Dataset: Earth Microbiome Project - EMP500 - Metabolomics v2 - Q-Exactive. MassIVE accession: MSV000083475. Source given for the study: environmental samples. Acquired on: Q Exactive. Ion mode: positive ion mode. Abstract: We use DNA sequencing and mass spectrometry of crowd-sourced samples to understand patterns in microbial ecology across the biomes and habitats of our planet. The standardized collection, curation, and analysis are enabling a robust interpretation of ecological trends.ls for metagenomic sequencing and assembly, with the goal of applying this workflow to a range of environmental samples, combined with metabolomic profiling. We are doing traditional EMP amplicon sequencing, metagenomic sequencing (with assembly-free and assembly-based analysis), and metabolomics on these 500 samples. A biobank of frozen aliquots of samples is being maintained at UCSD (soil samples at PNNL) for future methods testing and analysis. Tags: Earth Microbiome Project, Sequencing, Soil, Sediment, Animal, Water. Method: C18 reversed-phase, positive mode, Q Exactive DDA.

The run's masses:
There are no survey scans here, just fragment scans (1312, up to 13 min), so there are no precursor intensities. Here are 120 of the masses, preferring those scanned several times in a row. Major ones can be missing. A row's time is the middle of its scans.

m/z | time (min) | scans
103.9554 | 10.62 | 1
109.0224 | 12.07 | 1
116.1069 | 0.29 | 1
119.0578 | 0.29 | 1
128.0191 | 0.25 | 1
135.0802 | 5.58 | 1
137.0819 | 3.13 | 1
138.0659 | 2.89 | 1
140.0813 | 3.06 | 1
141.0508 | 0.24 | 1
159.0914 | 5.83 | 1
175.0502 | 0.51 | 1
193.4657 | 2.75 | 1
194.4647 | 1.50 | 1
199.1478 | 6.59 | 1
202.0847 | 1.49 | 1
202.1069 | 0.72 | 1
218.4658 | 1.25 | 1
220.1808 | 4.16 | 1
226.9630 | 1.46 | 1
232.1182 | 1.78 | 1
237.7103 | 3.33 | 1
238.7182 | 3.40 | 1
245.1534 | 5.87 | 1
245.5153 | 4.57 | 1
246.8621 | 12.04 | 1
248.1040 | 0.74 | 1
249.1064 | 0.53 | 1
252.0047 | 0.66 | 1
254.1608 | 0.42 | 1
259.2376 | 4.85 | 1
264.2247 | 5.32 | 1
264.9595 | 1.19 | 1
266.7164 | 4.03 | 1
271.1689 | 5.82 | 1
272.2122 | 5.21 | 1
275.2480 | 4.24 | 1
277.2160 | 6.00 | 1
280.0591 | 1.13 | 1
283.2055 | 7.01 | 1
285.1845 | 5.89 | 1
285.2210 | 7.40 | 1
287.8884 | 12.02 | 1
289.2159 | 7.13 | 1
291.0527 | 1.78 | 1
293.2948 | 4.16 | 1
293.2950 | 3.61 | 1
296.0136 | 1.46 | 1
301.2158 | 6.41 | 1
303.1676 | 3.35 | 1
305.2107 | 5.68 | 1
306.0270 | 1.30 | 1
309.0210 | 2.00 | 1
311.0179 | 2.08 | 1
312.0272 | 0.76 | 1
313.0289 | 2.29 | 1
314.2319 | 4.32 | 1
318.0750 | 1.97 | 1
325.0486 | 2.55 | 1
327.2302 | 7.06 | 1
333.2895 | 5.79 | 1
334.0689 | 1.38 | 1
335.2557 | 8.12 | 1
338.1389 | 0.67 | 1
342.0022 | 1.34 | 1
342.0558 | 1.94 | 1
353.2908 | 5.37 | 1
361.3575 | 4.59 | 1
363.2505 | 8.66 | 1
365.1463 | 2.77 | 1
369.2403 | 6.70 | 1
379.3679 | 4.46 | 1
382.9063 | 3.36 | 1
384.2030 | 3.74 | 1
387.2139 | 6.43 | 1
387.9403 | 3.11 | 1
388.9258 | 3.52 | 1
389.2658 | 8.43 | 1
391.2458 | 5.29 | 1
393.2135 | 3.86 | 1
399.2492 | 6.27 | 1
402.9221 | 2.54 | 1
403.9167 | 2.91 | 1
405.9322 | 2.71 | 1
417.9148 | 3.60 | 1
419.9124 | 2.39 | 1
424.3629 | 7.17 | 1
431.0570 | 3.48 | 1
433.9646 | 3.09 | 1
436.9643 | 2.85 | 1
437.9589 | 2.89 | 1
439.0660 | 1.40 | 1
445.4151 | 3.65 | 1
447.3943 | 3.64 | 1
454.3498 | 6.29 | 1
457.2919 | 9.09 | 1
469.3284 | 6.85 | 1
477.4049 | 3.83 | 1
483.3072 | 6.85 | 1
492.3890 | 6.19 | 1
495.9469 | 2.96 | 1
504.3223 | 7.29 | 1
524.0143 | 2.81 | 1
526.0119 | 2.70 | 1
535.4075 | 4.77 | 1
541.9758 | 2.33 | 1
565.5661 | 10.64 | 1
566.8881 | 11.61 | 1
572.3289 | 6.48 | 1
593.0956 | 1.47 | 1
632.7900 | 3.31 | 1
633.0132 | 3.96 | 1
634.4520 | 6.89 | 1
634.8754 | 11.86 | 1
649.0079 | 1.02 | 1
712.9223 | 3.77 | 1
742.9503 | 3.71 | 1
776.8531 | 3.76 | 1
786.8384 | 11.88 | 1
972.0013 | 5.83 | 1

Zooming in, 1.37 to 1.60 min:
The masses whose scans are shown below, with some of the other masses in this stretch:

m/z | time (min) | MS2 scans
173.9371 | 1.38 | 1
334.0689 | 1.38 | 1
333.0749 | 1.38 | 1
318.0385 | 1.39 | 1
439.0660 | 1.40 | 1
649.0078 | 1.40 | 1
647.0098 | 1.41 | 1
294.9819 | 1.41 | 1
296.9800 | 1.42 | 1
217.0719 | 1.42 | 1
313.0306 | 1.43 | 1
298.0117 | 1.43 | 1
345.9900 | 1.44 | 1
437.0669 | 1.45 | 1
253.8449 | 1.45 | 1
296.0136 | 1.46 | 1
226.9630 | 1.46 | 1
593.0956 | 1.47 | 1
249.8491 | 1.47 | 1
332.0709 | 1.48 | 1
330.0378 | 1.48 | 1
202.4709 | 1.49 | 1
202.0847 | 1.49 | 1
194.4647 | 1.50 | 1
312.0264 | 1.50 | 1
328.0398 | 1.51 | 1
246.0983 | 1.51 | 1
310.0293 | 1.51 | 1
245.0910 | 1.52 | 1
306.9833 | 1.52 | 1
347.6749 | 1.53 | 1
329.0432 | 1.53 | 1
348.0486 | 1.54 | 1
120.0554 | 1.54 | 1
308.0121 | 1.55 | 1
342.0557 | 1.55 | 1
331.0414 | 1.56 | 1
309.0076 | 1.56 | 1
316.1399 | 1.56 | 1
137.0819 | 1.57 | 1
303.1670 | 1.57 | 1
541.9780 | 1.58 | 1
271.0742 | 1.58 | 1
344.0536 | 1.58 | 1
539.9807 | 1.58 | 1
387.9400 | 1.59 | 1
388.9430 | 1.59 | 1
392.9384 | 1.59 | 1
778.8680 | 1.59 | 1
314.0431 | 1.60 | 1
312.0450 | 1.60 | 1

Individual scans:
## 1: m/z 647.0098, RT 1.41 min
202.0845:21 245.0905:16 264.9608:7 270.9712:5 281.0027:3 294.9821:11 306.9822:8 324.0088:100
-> Ion formula C22H21Br2N10O4+; adduct and structure open. Confidence 0.98. Class: Pyrroloazepines.
Peak formulas, by exact mass:
- 202.0845 C10H10N4O+•
- 245.0905 C11H11N5O2+•
- 264.9608 C10H6BrN2O2+
- 270.9712 C9H8BrN2O3+
- 294.9821 C10H8BrN4O2+
- 306.9822 C11H8BrN4O2+
- 324.0088 C11H11BrN5O2+

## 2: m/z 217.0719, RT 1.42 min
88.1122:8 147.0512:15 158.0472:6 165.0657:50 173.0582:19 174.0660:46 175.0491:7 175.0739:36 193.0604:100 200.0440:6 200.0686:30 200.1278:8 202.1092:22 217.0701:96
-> Precursor loses HNCO to 174.0660. No formula scored well. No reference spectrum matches.

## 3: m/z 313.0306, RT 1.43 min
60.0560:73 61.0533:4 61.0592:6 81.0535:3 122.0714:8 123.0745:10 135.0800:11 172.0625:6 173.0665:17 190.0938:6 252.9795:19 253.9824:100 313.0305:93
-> Tentative formulas, best first: C15H10ClN4S+ 0.19. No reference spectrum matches.

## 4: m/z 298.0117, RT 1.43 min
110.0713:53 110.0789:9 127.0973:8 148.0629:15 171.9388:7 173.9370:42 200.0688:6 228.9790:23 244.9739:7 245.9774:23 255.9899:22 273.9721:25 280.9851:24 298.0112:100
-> Precursor loses NH3 to 280.9851. No formula scored well. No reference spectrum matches.

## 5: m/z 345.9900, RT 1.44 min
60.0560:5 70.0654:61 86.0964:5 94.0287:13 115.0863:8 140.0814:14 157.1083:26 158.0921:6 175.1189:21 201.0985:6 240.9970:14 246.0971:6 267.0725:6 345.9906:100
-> Small ions: 140.0814 C6H10N3O+, 115.0863 C5H11N2O+, 94.0287 C5H4NO+, 86.0964 C5H12N+, 70.0654 C4H8N+. No formula scored well. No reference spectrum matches.

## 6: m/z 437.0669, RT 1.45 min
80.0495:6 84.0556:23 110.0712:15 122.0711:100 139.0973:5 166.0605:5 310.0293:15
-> Small ions: 122.0711 C6H8N3+, 110.0712 C5H8N3+, 84.0556 C3H6N3+, 80.0495 C5H6N+. No formula scored well. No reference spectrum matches.

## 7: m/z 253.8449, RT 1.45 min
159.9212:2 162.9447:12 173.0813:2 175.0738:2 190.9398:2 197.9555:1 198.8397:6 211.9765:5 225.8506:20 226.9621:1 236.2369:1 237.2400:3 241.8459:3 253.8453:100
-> Reads as inorganic or metal-containing ion. Confidence 0.80.

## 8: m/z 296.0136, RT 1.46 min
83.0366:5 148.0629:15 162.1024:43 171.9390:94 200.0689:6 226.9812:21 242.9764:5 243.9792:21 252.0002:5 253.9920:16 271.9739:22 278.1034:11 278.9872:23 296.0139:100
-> Precursor loses NH3 to 278.9872. No formula scored well. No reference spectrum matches.

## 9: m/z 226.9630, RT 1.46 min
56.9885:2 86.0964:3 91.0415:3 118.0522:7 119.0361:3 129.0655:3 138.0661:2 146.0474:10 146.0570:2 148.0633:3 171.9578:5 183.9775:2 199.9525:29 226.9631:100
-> Precursor loses HCN to 199.9525. No formula scored well. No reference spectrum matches.

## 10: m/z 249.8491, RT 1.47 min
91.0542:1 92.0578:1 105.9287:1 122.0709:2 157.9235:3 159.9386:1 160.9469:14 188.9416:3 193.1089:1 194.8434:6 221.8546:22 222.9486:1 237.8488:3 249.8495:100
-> Ion formula C5H2Br2NO+; adduct and structure open. Confidence 0.98.
Peak formulas, by exact mass:
- 157.9235 C4HBrNO+
- 194.8434 C3HBr2+
- 221.8546 C4H2Br2N+
- 249.8495 precursor
Chance of each structure for C5H3Br2NO2 [M+H-H2O]+:
- 0.19 4,5-dibromo-1H-pyrrole-2-carboxylic acid, O=C(O)c1cc(Br)c(Br)[nH]1
- 0.81 something else

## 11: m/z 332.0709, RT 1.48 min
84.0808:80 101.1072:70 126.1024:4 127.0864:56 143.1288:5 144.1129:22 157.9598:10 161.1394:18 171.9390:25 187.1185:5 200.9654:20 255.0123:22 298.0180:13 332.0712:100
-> Ion C11H19BrN5O2+, likely [M+H]+ of C11H18BrN5O2; structure open. Confidence 0.95. Class: Carboxylic acids and derivatives.
Peak formulas, by exact mass:
- 84.0808 C5H10N+
- 101.1072 C5H13N2+
- 126.1024 C6H12N3+
- 127.0864 C6H11N2O+
- 143.1288 C6H15N4+
- 144.1129 C6H14N3O+
- 157.9598 C5H5BrN+
- 161.1394 C6H17N4O+
- 171.9390 C5H3BrNO+
- 187.1185 C7H15N4O2+
- 200.9654 C6H6BrN2O+
- 255.0123 C10H12BrN2O+
- 332.0712 precursor

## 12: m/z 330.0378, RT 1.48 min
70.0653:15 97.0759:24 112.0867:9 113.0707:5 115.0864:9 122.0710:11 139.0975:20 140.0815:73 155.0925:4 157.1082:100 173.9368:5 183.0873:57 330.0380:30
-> Small ions: 140.0815 C6H10N3O+, 122.0710 C6H8N3+, 115.0864 C5H11N2O+, 113.0707 C5H9N2O+, 112.0867 C5H10N3+, 97.0759 C5H9N2+, 70.0653 C4H8N+. No formula scored well. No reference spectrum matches.

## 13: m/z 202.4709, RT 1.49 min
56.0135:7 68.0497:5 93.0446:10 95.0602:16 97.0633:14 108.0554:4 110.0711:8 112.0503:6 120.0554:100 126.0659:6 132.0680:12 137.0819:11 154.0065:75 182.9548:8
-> No formula scored well. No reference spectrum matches.

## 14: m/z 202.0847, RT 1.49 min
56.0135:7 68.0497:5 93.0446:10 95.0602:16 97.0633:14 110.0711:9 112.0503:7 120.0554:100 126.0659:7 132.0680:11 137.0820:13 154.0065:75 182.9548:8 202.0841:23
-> Small ions: 137.0820 C6H9N4+, 110.0711 C5H8N3+, 95.0602 C5H7N2+, 93.0446 C5H5N2+, 68.0497 C4H6N+, 56.0135 C2H2NO+. No formula scored well. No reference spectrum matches.

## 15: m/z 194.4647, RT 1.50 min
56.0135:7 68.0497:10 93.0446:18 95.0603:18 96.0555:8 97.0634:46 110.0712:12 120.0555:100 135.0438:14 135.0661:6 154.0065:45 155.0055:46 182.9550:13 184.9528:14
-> No formula scored well. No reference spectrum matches.

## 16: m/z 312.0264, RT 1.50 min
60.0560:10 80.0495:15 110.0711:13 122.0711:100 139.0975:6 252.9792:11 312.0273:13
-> Small ions: 122.0711 C6H8N3+, 110.0711 C5H8N3+, 80.0495 C5H6N+. No formula scored well. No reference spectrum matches.

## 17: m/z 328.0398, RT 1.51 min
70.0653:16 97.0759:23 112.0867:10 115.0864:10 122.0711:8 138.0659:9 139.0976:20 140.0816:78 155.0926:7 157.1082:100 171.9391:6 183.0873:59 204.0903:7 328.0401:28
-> Ion C11H15BrN5O2+, likely [M+H]+ of C11H14BrN5O2; structure open. Confidence 0.91.
Peak formulas, by exact mass:
- 70.0653 C4H8N+
- 97.0759 C5H9N2+
- 112.0867 C5H10N3+
- 115.0864 C5H11N2O+
- 122.0711 C6H8N3+
- 138.0659 C6H8N3O+
- 139.0976 C6H11N4+
- 140.0816 C6H10N3O+
- 155.0926 C6H11N4O+
- 157.1082 C6H13N4O+
- 171.9391 C5H3BrNO+
- 183.0873 C7H11N4O2+
- 328.0401 precursor
Chance of each structure for C11H14BrN5O2 [M+H]+:
- 0.17 NC1=NC(CCCNC(=O)c2cc(Br)c[nH]2)C(=O)N1 (in silico)
- 0.83 something else

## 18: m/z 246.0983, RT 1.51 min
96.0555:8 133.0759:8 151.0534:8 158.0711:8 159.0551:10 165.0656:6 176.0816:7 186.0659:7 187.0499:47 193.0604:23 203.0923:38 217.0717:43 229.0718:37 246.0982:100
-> Tentatively N=C1NC(=O)C(=C2CCNC(=O)c3[nH]ccc32)N1 (C11H11N5O2, [M+H]+). Confidence 0.59.
Peak formulas, by exact mass:
- 96.0555 C4H6N3+
- 133.0759 C8H9N2+
- 158.0711 C9H8N3+
- 159.0551 C9H7N2O+
- 165.0656 C8H9N2O2+
- 176.0816 C9H10N3O+
- 186.0659 C10H8N3O+
- 187.0499 C10H7N2O2+
- 203.0923 C10H11N4O+
- 217.0717 C10H9N4O2+
- 229.0718 C11H9N4O2+
- 246.0982 precursor
Chance of each structure for C11H11N5O2 [M+H]+:
- 0.59 N=C1NC(=O)C(=C2CCNC(=O)c3[nH]ccc32)N1
- 0.06 NC1=NC(=C2CNC(=O)c3[nH]ccc3C2)C(=O)N1
- 0.35 something else

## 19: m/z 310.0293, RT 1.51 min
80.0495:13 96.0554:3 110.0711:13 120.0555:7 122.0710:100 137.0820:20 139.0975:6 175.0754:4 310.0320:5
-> Tentative: N-[3-(2-amino-1H-imidazol-5-yl)prop-2-enyl]-4-bromo-1H-pyrrole-2-carboxamide (C11H12BrN5O, [M+H]+), Nc1nc(C=CCNC(=O)c2cc(Br)c[nH]2)c[nH]1, or a close isomer. Belongs to Carboxylic acids and derivatives.
Peak formulas, by exact mass:
- 80.0495 C5H6N+
- 96.0554 C4H6N3+
- 110.0711 C5H8N3+
- 120.0555 C6H6N3+
- 122.0710 C6H8N3+
- 137.0820 C6H9N4+
- 139.0975 C6H11N4+
- 310.0320 precursor

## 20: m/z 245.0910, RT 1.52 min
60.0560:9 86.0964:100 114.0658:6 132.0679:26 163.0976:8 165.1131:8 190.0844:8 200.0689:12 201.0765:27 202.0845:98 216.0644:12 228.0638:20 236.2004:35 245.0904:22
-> Precursor loses NH3 to 228.0638, HNCO to 202.0845, CH3NO to 200.0689. Small ions: 165.1131 C8H13N4+, 163.0976 C8H11N4+, 114.0658 C4H8N3O+, 86.0964 C5H12N+. No formula scored well. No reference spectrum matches.

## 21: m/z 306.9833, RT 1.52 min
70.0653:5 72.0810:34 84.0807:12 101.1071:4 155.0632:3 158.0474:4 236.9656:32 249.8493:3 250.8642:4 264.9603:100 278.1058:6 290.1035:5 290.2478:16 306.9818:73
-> Small ions: 84.0807 C5H10N+, 72.0810 C4H10N+. No formula scored well. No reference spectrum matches.

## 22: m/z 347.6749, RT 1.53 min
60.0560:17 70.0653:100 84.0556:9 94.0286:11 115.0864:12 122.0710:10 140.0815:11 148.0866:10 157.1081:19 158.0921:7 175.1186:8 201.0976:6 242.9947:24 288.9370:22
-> Small ions: 140.0815 C6H10N3O+, 122.0710 C6H8N3+, 115.0864 C5H11N2O+, 94.0286 C5H4NO+, 84.0556 C3H6N3+, 70.0653 C4H8N+. No formula scored well. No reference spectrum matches.

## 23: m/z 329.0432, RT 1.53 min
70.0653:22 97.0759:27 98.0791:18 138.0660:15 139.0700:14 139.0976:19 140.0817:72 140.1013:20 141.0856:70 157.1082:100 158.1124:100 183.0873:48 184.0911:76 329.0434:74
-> Ion C11H15BrN5O2+, likely [M+H]+ of C11H14BrN5O2; structure open. What was isolated is the M+1 isotope of that ion. Confidence 0.79.

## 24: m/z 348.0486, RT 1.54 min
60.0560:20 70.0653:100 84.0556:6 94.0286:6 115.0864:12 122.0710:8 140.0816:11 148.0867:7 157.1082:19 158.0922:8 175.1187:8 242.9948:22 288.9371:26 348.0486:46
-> Small ions: 158.0922 C6H12N3O2+, 148.0867 C8H10N3+, 140.0816 C6H10N3O+, 122.0710 C6H8N3+, 115.0864 C5H11N2O+, 94.0286 C5H4NO+, 84.0556 C3H6N3+, 70.0653 C4H8N+. Tentative formulas, best first: C11H14N3O8S+ 0.12. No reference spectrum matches.

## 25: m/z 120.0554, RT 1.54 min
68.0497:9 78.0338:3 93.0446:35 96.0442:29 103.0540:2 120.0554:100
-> Ion formula C6H6N3+; adduct and structure open.

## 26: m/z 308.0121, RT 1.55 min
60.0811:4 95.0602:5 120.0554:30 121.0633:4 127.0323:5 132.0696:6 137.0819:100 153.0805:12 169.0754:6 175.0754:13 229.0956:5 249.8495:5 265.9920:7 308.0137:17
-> Tentative composition C11H11BrN5O+. Confidence 0.77.
Peak formulas, by exact mass:
- 95.0602 C5H7N2+
- 120.0554 C6H6N3+
- 137.0819 C6H9N4+
- 265.9920 C10H9BrN3O+
- 308.0137 precursor

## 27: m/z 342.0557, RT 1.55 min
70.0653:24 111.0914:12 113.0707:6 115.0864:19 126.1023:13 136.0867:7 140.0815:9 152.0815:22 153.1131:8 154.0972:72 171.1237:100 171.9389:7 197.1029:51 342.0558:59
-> Ion C12H17BrN5O2+, likely [M+H]+ of C12H16BrN5O2; structure open. Confidence 0.81.
Peak formulas, by exact mass:
- 70.0653 C4H8N+
- 111.0914 C6H11N2+
- 113.0707 C5H9N2O+
- 115.0864 C5H11N2O+
- 126.1023 C6H12N3+
- 136.0867 C7H10N3+
- 140.0815 C6H10N3O+
- 152.0815 C7H10N3O+
- 153.1131 C7H13N4+
- 154.0972 C7H12N3O+
- 171.1237 C7H15N4O+
- 171.9389 C5H3BrNO+
- 197.1029 C8H13N4O2+
- 342.0558 precursor
Chance of each structure for C12H16BrN5O2 [M+H]+:
- 0.16 CN1C(=N)NC(=O)C1CCCNC(=O)c1cc(Br)c[nH]1 (in silico)
- 0.84 something else

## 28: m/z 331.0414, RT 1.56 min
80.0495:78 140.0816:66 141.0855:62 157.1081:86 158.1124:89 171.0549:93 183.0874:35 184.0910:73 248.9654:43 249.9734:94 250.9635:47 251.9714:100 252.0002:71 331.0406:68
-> Small ions: 80.0495 C5H6N+. No formula scored well. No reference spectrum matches.

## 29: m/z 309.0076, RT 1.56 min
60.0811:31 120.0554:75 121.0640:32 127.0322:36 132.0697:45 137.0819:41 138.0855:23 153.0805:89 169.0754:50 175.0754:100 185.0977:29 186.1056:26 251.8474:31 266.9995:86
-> Small ions: 60.0811 C3H10N+. No formula scored well. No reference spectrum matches.

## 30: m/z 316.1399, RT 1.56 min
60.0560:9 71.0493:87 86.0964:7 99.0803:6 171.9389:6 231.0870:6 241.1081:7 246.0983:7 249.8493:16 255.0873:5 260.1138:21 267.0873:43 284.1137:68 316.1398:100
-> Ion C15H18N5O3+, likely [M+H]+ of C15H17N5O3; structure open. Confidence 0.84.
Peak formulas, by exact mass:
- 71.0493 C4H7O+
- 86.0964 C5H12N+
- 99.0803 C6H11O+
- 231.0870 C11H11N4O2+
- 241.1081 C13H13N4O+
- 246.0983 C11H12N5O2+
- 255.0873 C13H11N4O2+
- 260.1138 C12H14N5O2+
- 267.0873 C14H11N4O2+
- 284.1137 C14H14N5O2+
- 316.1398 precursor

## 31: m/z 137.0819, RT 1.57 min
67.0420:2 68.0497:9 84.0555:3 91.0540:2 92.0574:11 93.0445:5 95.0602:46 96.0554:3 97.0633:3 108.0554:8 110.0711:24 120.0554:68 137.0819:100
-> Ion formula C6H9N4+; adduct and structure open. Confidence 1.00.
Peak formulas, by exact mass:
- 68.0497 C4H6N+
- 84.0555 C3H6N3+
- 93.0445 C5H5N2+
- 95.0602 C5H7N2+
- 96.0554 C4H6N3+
- 108.0554 C5H6N3+
- 110.0711 C5H8N3+
- 120.0554 C6H6N3+
- 137.0819 precursor

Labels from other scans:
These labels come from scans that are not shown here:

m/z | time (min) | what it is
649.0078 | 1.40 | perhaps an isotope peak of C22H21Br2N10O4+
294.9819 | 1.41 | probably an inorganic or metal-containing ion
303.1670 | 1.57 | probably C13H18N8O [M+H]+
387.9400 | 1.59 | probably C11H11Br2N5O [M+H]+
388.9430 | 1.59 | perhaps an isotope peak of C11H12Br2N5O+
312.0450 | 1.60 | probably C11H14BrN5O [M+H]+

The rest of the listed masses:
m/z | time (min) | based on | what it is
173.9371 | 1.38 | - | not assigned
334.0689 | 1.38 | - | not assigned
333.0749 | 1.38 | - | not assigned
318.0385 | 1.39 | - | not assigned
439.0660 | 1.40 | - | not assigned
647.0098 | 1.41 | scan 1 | C22H21Br2N10O4+
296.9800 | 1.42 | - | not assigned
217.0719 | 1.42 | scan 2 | not assigned
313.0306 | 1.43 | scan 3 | not assigned
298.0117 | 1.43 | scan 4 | not assigned
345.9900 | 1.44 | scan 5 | not assigned
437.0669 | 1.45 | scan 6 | not assigned
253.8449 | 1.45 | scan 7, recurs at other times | probably an inorganic or metal-containing ion (perhaps background, or a peak's tail)
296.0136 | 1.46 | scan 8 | not assigned
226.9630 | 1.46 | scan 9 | not assigned
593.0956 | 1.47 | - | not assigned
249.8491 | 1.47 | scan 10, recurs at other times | C5H2Br2NO+ (perhaps background, or a peak's tail)
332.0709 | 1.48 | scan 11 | probably C11H18BrN5O2 [M+H]+
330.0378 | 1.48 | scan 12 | not assigned
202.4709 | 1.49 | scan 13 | not assigned
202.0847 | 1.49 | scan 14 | not assigned
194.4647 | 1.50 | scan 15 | not assigned
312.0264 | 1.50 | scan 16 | not assigned
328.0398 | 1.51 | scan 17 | probably C11H14BrN5O2 [M+H]+
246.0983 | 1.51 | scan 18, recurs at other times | tentatively N=C1NC(=O)C(=C2CCNC(=O)c3[nH]ccc32)N1, C11H11N5O2 [M+H]+ (perhaps background, or a peak's tail)
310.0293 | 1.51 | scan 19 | tentatively N-[3-(2-amino-1H-imidazol-5-yl)prop-2-enyl]-4-bromo-1H-pyrrole-2-carboxamide or an isomer, C11H12BrN5O [M+H]+
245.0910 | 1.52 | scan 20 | not assigned
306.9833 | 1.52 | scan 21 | not assigned
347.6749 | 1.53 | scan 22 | not assigned
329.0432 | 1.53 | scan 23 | perhaps an isotope peak of C11H15BrN5O2+
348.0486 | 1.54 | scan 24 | not assigned
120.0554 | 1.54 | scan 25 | probably C6H6N3+
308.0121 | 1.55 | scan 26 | tentatively C11H11BrN5O+
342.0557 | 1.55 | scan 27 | probably C12H16BrN5O2 [M+H]+
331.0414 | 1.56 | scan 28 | not assigned
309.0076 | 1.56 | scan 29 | not assigned
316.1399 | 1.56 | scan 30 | probably C15H17N5O3 [M+H]+
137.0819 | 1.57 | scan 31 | C6H9N4+
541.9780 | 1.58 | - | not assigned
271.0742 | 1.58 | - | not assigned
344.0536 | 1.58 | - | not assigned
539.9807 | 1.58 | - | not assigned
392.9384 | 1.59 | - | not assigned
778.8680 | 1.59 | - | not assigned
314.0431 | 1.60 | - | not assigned